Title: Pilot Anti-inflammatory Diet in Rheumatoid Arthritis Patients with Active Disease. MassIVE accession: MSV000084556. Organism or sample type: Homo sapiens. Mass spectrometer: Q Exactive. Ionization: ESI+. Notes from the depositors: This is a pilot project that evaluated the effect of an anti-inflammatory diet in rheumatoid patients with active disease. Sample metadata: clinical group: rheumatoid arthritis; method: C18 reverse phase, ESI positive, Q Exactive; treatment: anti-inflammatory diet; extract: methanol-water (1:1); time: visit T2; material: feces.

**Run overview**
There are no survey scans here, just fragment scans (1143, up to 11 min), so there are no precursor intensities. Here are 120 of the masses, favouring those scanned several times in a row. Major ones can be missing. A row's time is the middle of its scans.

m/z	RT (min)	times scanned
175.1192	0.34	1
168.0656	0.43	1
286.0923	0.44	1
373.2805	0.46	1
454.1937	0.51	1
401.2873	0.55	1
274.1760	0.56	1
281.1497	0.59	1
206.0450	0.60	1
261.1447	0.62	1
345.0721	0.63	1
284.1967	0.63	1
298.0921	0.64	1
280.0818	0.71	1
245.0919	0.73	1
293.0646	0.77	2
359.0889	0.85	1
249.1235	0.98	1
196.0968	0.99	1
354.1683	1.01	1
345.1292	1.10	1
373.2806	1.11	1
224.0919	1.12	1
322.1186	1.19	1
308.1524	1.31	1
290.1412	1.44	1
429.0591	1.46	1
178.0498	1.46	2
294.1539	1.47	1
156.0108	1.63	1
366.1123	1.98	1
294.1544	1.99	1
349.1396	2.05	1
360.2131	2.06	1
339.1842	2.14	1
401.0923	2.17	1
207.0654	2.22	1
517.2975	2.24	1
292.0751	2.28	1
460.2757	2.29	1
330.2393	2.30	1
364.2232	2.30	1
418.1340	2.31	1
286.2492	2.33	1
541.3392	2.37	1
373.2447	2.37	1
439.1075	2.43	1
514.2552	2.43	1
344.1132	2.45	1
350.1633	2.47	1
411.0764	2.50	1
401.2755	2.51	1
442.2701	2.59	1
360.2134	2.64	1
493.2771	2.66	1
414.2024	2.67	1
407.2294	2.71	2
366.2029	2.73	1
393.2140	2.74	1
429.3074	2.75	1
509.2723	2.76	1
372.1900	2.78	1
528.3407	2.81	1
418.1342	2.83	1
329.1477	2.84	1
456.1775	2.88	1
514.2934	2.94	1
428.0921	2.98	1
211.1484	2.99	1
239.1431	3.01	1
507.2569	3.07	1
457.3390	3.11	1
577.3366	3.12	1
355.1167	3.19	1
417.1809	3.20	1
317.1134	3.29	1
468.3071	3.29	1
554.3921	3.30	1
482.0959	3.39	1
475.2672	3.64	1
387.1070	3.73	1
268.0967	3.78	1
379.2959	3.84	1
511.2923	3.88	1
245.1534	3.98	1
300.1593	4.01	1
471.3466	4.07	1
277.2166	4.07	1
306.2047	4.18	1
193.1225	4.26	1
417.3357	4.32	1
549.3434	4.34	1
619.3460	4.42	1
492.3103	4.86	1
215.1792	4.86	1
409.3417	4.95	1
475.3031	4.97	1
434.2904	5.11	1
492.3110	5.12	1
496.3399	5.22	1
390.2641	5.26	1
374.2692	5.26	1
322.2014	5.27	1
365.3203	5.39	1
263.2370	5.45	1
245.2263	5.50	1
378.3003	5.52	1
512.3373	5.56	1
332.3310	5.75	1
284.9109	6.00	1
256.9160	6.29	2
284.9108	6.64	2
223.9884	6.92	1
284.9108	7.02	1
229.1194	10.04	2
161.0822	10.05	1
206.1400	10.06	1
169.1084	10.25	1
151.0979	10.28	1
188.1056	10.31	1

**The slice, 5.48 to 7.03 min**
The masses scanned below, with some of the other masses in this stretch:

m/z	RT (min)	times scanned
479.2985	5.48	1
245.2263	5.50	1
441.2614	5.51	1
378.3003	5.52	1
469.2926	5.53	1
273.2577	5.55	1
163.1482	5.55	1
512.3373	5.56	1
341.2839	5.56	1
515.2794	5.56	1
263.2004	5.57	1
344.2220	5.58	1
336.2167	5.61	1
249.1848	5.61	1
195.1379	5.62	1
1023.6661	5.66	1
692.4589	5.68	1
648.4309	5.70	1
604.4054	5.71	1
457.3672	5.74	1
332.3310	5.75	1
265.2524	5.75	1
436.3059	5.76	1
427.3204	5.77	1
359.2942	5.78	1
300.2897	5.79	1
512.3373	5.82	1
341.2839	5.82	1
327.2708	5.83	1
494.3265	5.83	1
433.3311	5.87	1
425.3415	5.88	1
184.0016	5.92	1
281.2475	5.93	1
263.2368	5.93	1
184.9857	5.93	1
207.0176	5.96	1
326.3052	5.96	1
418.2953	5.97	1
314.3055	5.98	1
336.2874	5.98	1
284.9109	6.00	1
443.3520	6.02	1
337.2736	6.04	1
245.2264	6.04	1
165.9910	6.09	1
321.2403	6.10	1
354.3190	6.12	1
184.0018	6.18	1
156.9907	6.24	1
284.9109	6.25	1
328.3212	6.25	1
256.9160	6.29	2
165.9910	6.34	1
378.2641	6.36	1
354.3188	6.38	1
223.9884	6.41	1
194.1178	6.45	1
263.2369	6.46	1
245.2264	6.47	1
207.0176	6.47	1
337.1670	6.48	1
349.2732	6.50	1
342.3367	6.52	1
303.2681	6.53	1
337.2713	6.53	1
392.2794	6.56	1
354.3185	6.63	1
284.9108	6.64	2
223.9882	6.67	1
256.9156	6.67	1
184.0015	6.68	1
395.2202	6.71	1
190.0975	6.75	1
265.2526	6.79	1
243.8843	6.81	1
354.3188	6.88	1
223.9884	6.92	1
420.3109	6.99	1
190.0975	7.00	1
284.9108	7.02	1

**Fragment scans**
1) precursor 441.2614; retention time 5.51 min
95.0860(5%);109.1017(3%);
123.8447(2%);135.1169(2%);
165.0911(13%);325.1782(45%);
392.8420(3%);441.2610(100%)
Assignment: Likely Simvastatin, CCC(C)(C)C(=O)OC1CC(C)C=C2C=CC(C)C(CCC3CC(O)CC(=O)O3)C21 (C25H38O5, [M+Na]+).
Fragment ions: 95.0860 C7H11+ | 109.1017 C8H13+ | 135.1169 C10H15+ | 165.0911 C10H13O2+ | 325.1782 C19H26NaO3+ | 441.2610 C25H38NaO5+ (precursor)
Chance of each structure for C25H38O5 [M+Na]+: Simvastatin, CCC(C)(C)C(=O)OC1CC(C)C=C2C=CC(C)C(CCC3CC(O)CC(=O)O3)C21 (73%) | CCC(CC)C(=O)OC1CC(C)C=C2C=CC(C)C(CCC3CC(O)CC(=O)O3)C21 (5%) | something else (22%)

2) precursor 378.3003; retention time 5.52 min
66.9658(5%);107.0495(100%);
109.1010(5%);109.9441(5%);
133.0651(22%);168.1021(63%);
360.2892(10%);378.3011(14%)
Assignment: The ion is C23H40NO3+.
Fragment ions: 107.0495 C7H7O+ | 109.1010 C8H13+ | 133.0651 C9H9O+ | 168.1021 C9H14NO2+ | 360.2892 C23H38NO2+ (loss of H2O) | 378.3011 C23H40NO3+ (precursor)

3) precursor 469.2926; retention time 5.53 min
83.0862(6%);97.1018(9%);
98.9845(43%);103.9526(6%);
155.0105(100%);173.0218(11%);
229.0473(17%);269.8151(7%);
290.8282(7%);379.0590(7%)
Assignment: A weak lead: LPG O-16:1, C22H45O8P, [M+H]+.
Fragment ions: 83.0862 C6H11+ | 97.1018 C7H13+ | 98.9845 H4O4P+ | 155.0105 C3H8O5P+ | 173.0218 C3H10O6P+ | 229.0473 C6H14O7P+

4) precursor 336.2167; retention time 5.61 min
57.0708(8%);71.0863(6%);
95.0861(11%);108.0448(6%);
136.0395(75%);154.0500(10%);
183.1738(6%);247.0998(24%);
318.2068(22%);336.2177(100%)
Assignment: [M+H]+ of C19H29NO4; a weak lead is 5-(dodecanoylamino)-2-hydroxybenzoic acid, CCCCCCCCCCCC(=O)Nc1ccc(O)c(C(=O)O)c1 or something close to it.
Fragment ions: 57.0708 C4H9+ | 71.0863 C5H11+ | 95.0861 C7H11+ | 108.0448 C6H6NO+ | 136.0395 C7H6NO2+ | 154.0500 C7H8NO3+ | 183.1738 C12H23O+ | 318.2068 C19H28NO3+ (loss of H2O) | 336.2177 C19H30NO4+ (precursor)

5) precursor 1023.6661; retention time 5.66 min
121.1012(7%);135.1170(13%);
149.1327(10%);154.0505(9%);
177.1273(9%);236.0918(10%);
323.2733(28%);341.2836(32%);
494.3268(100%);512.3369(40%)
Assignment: The ion is C62H91N2O10+.
Fragment ions: 121.1012 C9H13+ | 135.1170 C10H15+ | 149.1327 C11H17+ | 154.0505 C7H8NO3+ | 177.1273 C12H17O+ | 236.0918 C12H14NO4+ | 323.2733 C24H35+ | 341.2836 C24H37O+ | 494.3268 C31H44NO4+ | 512.3369 C31H46NO5+

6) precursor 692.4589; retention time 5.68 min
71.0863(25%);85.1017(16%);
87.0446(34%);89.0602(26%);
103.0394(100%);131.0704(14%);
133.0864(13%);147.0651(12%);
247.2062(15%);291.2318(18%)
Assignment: [M+NH4]+ of C35H62O12; a weak lead is CCCCCCCCCc1ccc(OCCOCCOCCOCCOCCOCCOCCOCCOCCOCC(=O)O)cc1 or something close to it.
Fragment ions: 71.0863 C5H11+ | 85.1017 C6H13+ | 87.0446 C4H7O2+ | 89.0602 C4H9O2+ | 103.0394 C4H7O3+ | 131.0704 C6H11O3+ | 133.0864 C6H13O3+ | 147.0651 C6H11O4+ | 247.2062 C17H27O+ | 291.2318 C19H31O2+
Chance of each structure for C35H62O12 [M+NH4]+: CCCCCCCCCc1ccc(OCCOCCOCCOCCOCCOCCOCCOCCOCCOCC(=O)O)cc1 (42%) | CCC(C)CCC(CC)c1ccc(OCCOCCOCCOCCOCCOCCOCCOCCOCCOCC(=O)O)cc1 (6%) | something else (52%)

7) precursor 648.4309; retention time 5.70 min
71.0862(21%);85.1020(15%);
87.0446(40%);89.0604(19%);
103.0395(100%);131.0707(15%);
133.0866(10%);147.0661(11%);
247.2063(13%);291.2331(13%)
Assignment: C33H62NO11+; most likely C33H58O11 as [M+NH4]+. No structure assigned.
Fragment ions: 71.0862 C5H11+ | 85.1020 C6H13+ | 87.0446 C4H7O2+ | 89.0604 C4H9O2+ | 103.0395 C4H7O3+ | 131.0707 C6H11O3+ | 133.0866 C6H13O3+ | 147.0661 C6H11O4+ | 247.2063 C17H27O+ | 291.2331 C19H31O2+
Chance of each structure for C33H58O11 [M+NH4]+: CCCCCCCCCc1ccc(OCCOCCOCCOCCOCCOCCOCCOCCOCC(=O)O)cc1 (in silico) (11%) | CCC(C)CCC(CC)c1ccc(OCCOCCOCCOCCOCCOCCOCCOCCOCC(=O)O)cc1 (5%) | something else (84%)

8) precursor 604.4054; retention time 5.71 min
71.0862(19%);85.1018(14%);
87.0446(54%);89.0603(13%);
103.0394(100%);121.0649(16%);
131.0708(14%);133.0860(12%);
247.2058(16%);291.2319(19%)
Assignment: [M+NH4]+ of C31H54O10; a weak lead is CCCCCCCCCc1ccc(OCCOCCOCCOCCOCCOCCOCCOCC(=O)O)cc1 or something close to it. Likely class: Phenol ethers.
Fragment ions: 71.0862 C5H11+ | 85.1018 C6H13+ | 87.0446 C4H7O2+ | 89.0603 C4H9O2+ | 103.0394 C4H7O3+ | 121.0649 C8H9O+ | 131.0708 C6H11O3+ | 133.0860 C6H13O3+ | 247.2058 C17H27O+ | 291.2319 C19H31O2+
Chance of each structure for C31H54O10 [M+NH4]+: CCCCCCCCCc1ccc(OCCOCCOCCOCCOCCOCCOCCOCC(=O)O)cc1 (39%) | CCC(C)CCC(CC)c1ccc(OCCOCCOCCOCCOCCOCCOCCOCC(=O)O)cc1 (5%) | CCCCCCC(C)(C)c1ccc(OCCOCCOCCOCCOCCOCCOCCOCC(=O)O)cc1 (in silico) (3%) | something else (53%)

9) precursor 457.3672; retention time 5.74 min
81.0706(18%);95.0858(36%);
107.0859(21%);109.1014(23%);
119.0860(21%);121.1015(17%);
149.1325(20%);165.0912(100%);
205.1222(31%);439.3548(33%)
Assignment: C30H49O3+; most likely C30H48O3 as [M+H]+. No structure assigned.
Fragment ions: 81.0706 C6H9+ | 95.0858 C7H11+ | 107.0859 C8H11+ | 109.1014 C8H13+ | 119.0860 C9H11+ | 121.1015 C9H13+ | 149.1325 C11H17+ | 165.0912 C10H13O2+ | 205.1222 C13H17O2+
Chance of each structure for C30H48O3 [M+H]+: CCC(C)=CCCC(C)=CCCC(C)=CCCC(C)(O)CCc1c(C)c(O)c(C)c(C)c1O (6%) | Cc1c(C)c2c(c(C)c1O)CCC(C)(C(=C=O)CCC(C)CCCC(C)CCCC(C)C)O2 (4%) | something else (90%)

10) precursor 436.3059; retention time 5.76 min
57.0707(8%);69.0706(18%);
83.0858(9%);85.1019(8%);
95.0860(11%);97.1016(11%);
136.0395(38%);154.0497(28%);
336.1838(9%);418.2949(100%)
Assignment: C25H42NO5+; most likely C25H41NO5 as [M+H]+. No structure assigned.
Fragment ions: 57.0707 C4H9+ | 69.0706 C5H9+ | 83.0858 C6H11+ | 85.1019 C6H13+ | 95.0860 C7H11+ | 97.1016 C7H13+ | 136.0395 C7H6NO2+ | 154.0497 C7H8NO3+ | 418.2949 C25H40NO4+ (loss of H2O)
Chance of each structure for C25H41NO5 [M+H]+: CCCCCCC(O)CCCCCCCCCCC(=O)Nc1ccc(O)c(C(=O)O)c1 (in silico) (7%) | CCCCCCCCCCCCC(O)CCCCC(=O)Nc1ccc(O)c(C(=O)O)c1 (in silico) (3%) | something else (90%)

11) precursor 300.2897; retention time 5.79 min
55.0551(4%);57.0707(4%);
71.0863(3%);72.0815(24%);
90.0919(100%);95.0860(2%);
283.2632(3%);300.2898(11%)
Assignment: C18H38NO2+; most likely C18H37NO2 as [M+H]+. No structure assigned.
Fragment ions: 55.0551 C4H7+ | 72.0815 C4H10N+ | 90.0919 C4H12NO+ | 300.2898 C18H38NO2+ (precursor)

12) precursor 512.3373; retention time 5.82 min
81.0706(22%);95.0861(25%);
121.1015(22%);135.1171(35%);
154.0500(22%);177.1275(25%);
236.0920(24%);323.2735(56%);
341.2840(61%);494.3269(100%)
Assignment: The ion is C31H46NO5+.
Fragment ions: 81.0706 C6H9+ | 95.0861 C7H11+ | 121.1015 C9H13+ | 135.1171 C10H15+ | 154.0500 C7H8NO3+ | 177.1275 C12H17O+ | 236.0920 C12H14NO4+ | 323.2735 C24H35+ | 341.2840 C24H37O+ | 494.3269 C31H44NO4+ (loss of H2O)

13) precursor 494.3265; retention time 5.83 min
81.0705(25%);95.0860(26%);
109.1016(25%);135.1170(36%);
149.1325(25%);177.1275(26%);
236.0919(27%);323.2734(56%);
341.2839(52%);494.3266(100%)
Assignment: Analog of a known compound (CC(CCC(=O)O)C1CCC2C3CCC4CC(Nc5cc(C(=O)O)ccc5O)CCC4(C)C3CCC12C); mass difference -18.0106, -H2O. Ion formula C31H44NO4+. The link is tentative.
Fragment ions: 81.0705 C6H9+ | 95.0860 C7H11+ | 109.1016 C8H13+ | 135.1170 C10H15+ | 149.1325 C11H17+ | 177.1275 C12H17O+ | 323.2734 C24H35+ | 341.2839 C24H37O+ | 494.3266 C31H44NO4+ (precursor)

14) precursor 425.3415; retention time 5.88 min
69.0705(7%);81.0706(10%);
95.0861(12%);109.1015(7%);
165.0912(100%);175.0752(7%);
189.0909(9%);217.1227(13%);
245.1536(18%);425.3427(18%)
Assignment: [M+H]+ of C29H44O2; best candidate, uncertain: alpha-Tocotrienol, CC(C)=CCCC(C)=CCCC(C)=CCCC1(C)CCc2c(C)c(O)c(C)c(C)c2O1.
Fragment ions: 69.0705 C5H9+ | 81.0706 C6H9+ | 95.0861 C7H11+ | 109.1015 C8H13+ | 165.0912 C10H13O2+ | 175.0752 C11H11O2+ | 189.0909 C12H13O2+ | 217.1227 C14H17O2+ | 245.1536 C16H21O2+ | 425.3427 C29H45O2+ (precursor)
Chance of each structure for C29H44O2 [M+H]+: alpha-Tocotrienol, CC(C)=CCCC(C)=CCCC(C)=CCCC1(C)CCc2c(C)c(O)c(C)c(C)c2O1 (63%) | C=CC(=C(C)CCC=C(C)CCCC(C)C)C1(C)CCc2c(C)c(O)c(C)c(C)c2O1 (3%) | something else (34%)

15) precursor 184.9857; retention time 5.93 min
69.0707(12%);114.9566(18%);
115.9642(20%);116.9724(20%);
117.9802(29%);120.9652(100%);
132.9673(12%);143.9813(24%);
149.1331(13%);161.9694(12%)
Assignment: Likely inorganic or metal-containing ion. A better scan would help confirm this.

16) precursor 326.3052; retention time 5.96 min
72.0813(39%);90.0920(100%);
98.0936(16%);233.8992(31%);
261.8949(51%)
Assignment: The ion is C20H40NO2+.
Fragment ions: 72.0813 C4H10N+ | 90.0920 C4H12NO+
Chance of each structure for C20H39NO2 [M+H]+: N-(4-hydroxybutyl)hexadec-9-enamide, CCCCCCC=CCCCCCCCC(=O)NCCCCO (10%) | 2-(dimethylamino)ethyl (E)-hexadec-9-enoate, CCCCCCC=CCCCCCCCC(=O)OCCN(C)C (4%) | something else (86%)

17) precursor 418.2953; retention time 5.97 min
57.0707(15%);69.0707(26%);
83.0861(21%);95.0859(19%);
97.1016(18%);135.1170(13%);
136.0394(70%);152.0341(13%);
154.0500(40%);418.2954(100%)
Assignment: A weak lead: FA 18:1 amide of 5-aminosalicylic acid, C25H39NO4, [M+H]+.
Fragment ions: 57.0707 C4H9+ | 69.0707 C5H9+ | 83.0861 C6H11+ | 95.0859 C7H11+ | 97.1016 C7H13+ | 135.1170 C10H15+ | 136.0394 C7H6NO2+ | 152.0341 C7H6NO3+ | 154.0500 C7H8NO3+ | 418.2954 C25H40NO4+ (precursor)

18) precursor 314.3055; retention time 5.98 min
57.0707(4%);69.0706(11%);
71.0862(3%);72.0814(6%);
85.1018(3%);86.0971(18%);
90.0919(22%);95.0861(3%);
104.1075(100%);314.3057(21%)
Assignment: C19H40NO2+; most likely C19H39NO2 as [M+H]+. No structure assigned.
Fragment ions: 57.0707 C4H9+ | 69.0706 C5H9+ | 72.0814 C4H10N+ | 86.0971 C5H12N+ | 90.0919 C4H12NO+ | 104.1075 C5H14NO+ | 314.3057 C19H40NO2+ (precursor)
Chance of each structure for C19H39NO2 [M+H]+: N-[(2R)-1-hydroxy-3-methylbutan-2-yl]tetradecanamide, CCCCCCCCCCCCCC(=O)NC(CO)C(C)C (16%) | something else (84%)

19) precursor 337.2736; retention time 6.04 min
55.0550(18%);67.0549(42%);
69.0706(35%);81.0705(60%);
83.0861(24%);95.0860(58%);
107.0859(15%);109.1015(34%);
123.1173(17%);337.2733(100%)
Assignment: A weak lead: MG 18:2, C21H38O4, [M+H-H2O]+.
Fragment ions: 55.0550 C4H7+ | 67.0549 C5H7+ | 69.0706 C5H9+ | 81.0705 C6H9+ | 83.0861 C6H11+ | 95.0860 C7H11+ | 107.0859 C8H11+ | 109.1015 C8H13+ | 123.1173 C9H15+ | 337.2733 C21H37O3+ (precursor)

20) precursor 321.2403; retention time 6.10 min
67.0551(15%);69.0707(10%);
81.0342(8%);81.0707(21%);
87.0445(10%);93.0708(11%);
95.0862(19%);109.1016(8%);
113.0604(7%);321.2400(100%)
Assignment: Best ion formula, uncertain: C18H34NaO3+.
Fragment ions: 67.0551 C5H7+ | 69.0707 C5H9+ | 81.0342 C5H5O+ | 81.0707 C6H9+ | 87.0445 C4H7O2+ | 93.0708 C7H9+ | 95.0862 C7H11+ | 109.1016 C8H13+ | 113.0604 C6H9O2+ | 321.2400 C18H34NaO3+ (precursor)

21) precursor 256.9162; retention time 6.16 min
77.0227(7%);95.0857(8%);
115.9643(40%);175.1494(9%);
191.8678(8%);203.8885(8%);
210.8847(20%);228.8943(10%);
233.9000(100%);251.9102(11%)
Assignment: Likely inorganic or metal-containing ion.

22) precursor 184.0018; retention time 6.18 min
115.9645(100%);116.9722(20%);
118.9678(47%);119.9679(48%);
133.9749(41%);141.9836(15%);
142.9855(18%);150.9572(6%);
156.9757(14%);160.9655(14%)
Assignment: Likely inorganic or metal-containing ion.

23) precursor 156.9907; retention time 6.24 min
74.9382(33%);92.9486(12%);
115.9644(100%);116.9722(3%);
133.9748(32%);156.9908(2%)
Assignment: Likely inorganic or metal-containing ion.

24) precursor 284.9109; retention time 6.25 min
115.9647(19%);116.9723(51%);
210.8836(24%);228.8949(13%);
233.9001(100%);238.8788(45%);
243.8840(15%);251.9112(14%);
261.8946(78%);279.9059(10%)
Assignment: Likely inorganic or metal-containing ion.

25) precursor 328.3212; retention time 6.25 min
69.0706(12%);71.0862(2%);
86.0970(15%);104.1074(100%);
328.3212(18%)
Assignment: C20H42NO2+; most likely C20H41NO2 as [M+H]+. No structure assigned.
Fragment ions: 69.0706 C5H9+ | 86.0970 C5H12N+ | 104.1074 C5H14NO+ | 328.3212 C20H42NO2+ (precursor)

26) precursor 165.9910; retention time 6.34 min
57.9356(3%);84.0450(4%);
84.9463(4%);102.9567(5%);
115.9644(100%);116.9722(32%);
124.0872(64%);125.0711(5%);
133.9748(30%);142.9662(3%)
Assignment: Likely inorganic or metal-containing ion.

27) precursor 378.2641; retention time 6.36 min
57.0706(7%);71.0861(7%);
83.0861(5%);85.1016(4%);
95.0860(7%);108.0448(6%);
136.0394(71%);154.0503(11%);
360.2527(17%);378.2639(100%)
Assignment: The ion is C22H36NO4+.
Fragment ions: 57.0706 C4H9+ | 71.0861 C5H11+ | 83.0861 C6H11+ | 85.1016 C6H13+ | 95.0860 C7H11+ | 108.0448 C6H6NO+ | 136.0394 C7H6NO2+ | 154.0503 C7H8NO3+ | 360.2527 C22H34NO3+ (loss of H2O) | 378.2639 C22H36NO4+ (precursor)

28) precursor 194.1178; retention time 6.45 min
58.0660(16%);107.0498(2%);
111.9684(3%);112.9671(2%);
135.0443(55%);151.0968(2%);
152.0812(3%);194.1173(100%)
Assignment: [M]+ of C11H16NO2; best candidate, uncertain: (4-carboxyphenyl)methyl-trimethylazanium, C[N+](C)(C)Cc1ccc(C(=O)O)cc1.
Fragment ions: 58.0660 C3H8N+ | 135.0443 C8H7O2+ (loss of C3H9N) | 194.1173 C11H16NO2+ (precursor)
Chance of each structure for C11H16NO2 [M]+: (4-carboxyphenyl)methyl-trimethylazanium, C[N+](C)(C)Cc1ccc(C(=O)O)cc1 (58%) | (3-carboxyphenyl)methyl-trimethylazanium, C[N+](C)(C)Cc1cccc(C(=O)O)c1 (6%) | something else (36%)

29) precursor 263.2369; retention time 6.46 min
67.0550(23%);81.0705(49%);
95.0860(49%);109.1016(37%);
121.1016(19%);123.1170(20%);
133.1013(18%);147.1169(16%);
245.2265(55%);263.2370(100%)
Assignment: The ion is C18H31O+.
Fragment ions: 67.0550 C5H7+ | 81.0705 C6H9+ | 95.0860 C7H11+ | 109.1016 C8H13+ | 121.1016 C9H13+ | 123.1170 C9H15+ | 133.1013 C10H13+ | 147.1169 C11H15+ | 245.2265 C18H29+ (loss of H2O) | 263.2370 C18H31O+ (precursor)

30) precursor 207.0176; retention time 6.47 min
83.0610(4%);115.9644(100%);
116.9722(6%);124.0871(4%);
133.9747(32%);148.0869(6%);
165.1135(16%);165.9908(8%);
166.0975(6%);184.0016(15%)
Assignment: No formula scored well. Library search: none.

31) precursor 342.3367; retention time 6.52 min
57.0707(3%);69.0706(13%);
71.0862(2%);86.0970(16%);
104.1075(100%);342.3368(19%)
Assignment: Level 3: related to the [M+H]+ ion of Palmitoylethanolamide, CCCCCCCCCCCCCCCC(=O)NCCO, with +C3H6 (+42.0470 Da). Ion C21H44NO2+, neutral C21H43NO2. Reads as C3H6 more (longer chain). The formula is firmer than the structure.
Fragment ions: 57.0707 C4H9+ | 69.0706 C5H9+ | 71.0862 C5H11+ | 86.0970 C5H12N+ | 104.1075 C5H14NO+ | 342.3368 C21H44NO2+ (precursor)

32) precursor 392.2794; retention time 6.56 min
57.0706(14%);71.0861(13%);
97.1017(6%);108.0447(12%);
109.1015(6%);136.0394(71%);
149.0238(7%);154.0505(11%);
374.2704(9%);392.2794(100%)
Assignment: The ion is C23H38NO4+.
Fragment ions: 57.0706 C4H9+ | 71.0861 C5H11+ | 97.1017 C7H13+ | 108.0447 C6H6NO+ | 109.1015 C8H13+ | 136.0394 C7H6NO2+ | 149.0238 C8H5O3+ | 154.0505 C7H8NO3+ | 374.2704 C23H36NO3+ (loss of H2O) | 392.2794 C23H38NO4+ (precursor)

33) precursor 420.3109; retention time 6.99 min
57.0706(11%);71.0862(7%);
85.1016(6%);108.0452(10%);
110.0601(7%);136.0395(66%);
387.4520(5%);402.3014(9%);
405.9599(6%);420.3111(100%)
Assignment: The ion is C25H42NO4+.
Fragment ions: 57.0706 C4H9+ | 71.0862 C5H11+ | 85.1016 C6H13+ | 108.0452 C6H6NO+ | 110.0601 C6H8NO+ | 136.0395 C7H6NO2+ | 402.3014 C25H40NO3+ (loss of H2O) | 420.3111 C25H42NO4+ (precursor)

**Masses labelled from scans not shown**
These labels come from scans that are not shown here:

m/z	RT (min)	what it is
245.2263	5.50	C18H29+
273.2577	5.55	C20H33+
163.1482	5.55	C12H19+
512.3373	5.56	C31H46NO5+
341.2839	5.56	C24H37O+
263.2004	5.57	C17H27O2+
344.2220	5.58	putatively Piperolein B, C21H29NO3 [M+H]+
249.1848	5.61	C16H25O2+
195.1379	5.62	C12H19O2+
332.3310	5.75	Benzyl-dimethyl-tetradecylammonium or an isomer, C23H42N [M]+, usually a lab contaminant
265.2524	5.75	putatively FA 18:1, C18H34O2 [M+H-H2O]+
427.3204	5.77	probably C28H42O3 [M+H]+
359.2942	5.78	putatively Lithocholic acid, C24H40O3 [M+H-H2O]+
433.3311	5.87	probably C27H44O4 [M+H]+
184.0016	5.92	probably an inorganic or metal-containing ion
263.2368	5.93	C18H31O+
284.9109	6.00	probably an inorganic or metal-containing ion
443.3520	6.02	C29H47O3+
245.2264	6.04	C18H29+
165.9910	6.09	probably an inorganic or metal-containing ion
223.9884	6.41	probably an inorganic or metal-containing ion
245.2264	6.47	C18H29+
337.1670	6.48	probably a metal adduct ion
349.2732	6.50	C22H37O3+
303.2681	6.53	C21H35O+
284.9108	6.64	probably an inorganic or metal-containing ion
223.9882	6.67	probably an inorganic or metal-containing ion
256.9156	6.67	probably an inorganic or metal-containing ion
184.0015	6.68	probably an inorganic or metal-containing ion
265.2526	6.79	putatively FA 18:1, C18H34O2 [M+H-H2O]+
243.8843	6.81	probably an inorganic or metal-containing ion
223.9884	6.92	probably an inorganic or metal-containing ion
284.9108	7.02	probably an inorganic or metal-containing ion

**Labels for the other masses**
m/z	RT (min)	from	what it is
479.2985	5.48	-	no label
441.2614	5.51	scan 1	likely Simvastatin, C25H38O5 [M+Na]+
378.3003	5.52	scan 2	C23H40NO3+
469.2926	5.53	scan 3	tentatively LPG O-16:1, C22H45O8P [M+H]+
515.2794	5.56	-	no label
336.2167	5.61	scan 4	tentatively 5-(dodecanoylamino)-2-hydroxybenzoic acid or an isomer, C19H29NO4 [M+H]+
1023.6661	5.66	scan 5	C62H91N2O10+
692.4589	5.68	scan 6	tentatively CCCCCCCCCc1ccc(OCCOCCOCCOCCOCCOCCOCCOCCOCCOCC(=O)O)cc1 or an isomer, C35H62O12 [M+NH4]+, usually a lab contaminant
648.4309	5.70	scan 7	probably C33H58O11 [M+NH4]+
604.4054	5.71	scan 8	tentatively CCCCCCCCCc1ccc(OCCOCCOCCOCCOCCOCCOCCOCC(=O)O)cc1 or an isomer, C31H54O10 [M+NH4]+, usually a lab contaminant
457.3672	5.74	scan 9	probably C30H48O3 [M+H]+
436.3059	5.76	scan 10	probably C25H41NO5 [M+H]+
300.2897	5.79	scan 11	probably C18H37NO2 [M+H]+
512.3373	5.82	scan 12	C31H46NO5+
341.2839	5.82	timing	probably [M+H-2H2O]+ of the molecule that gives 359.2942 (putatively Lithocholic acid)
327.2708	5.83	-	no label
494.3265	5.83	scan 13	C31H44NO4+
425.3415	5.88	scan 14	tentatively alpha-Tocotrienol, C29H44O2 [M+H]+
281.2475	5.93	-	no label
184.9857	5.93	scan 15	probably an inorganic or metal-containing ion
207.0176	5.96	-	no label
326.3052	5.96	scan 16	C20H40NO2+
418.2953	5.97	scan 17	tentatively FA 18:1 amide of 5-aminosalicylic acid, C25H39NO4 [M+H]+
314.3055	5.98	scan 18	probably C19H39NO2 [M+H]+
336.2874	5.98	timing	probably [M+Na]+ of the molecule that gives 314.3055 (C19H39NO2)
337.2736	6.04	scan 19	tentatively MG 18:2, C21H38O4 [M+H-H2O]+
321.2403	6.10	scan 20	tentatively C18H34NaO3+
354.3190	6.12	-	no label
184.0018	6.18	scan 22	probably an inorganic or metal-containing ion
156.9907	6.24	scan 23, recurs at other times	probably an inorganic or metal-containing ion (perhaps background, or a peak's tail)
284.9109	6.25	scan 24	probably an inorganic or metal-containing ion
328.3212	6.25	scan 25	probably C20H41NO2 [M+H]+
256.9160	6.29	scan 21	probably an inorganic or metal-containing ion
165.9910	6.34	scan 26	probably an inorganic or metal-containing ion
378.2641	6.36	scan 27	C22H36NO4+
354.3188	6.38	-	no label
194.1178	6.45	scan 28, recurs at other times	tentatively (4-carboxyphenyl)methyl-trimethylazanium, C11H16NO2 [M]+, usually a lab contaminant (perhaps background, or a peak's tail)
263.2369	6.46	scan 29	C18H31O+
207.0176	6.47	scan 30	no label
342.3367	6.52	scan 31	probably C21H43NO2 [M+H]+
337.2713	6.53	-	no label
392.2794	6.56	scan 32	C23H38NO4+
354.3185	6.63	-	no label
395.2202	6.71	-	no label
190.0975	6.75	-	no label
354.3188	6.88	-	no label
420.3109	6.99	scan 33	C25H42NO4+
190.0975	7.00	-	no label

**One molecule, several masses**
- At 5.78 min, 2 masses probably come from one molecule, putatively Lithocholic acid (C24H40O3): 359.2942 [M+H-H2O]+ and 341.2839 [M+H-2H2O]+.
- At 5.98 min, 2 masses probably come from one molecule, C19H39NO2: 314.3055 [M+H]+ and 336.2874 [M+Na]+.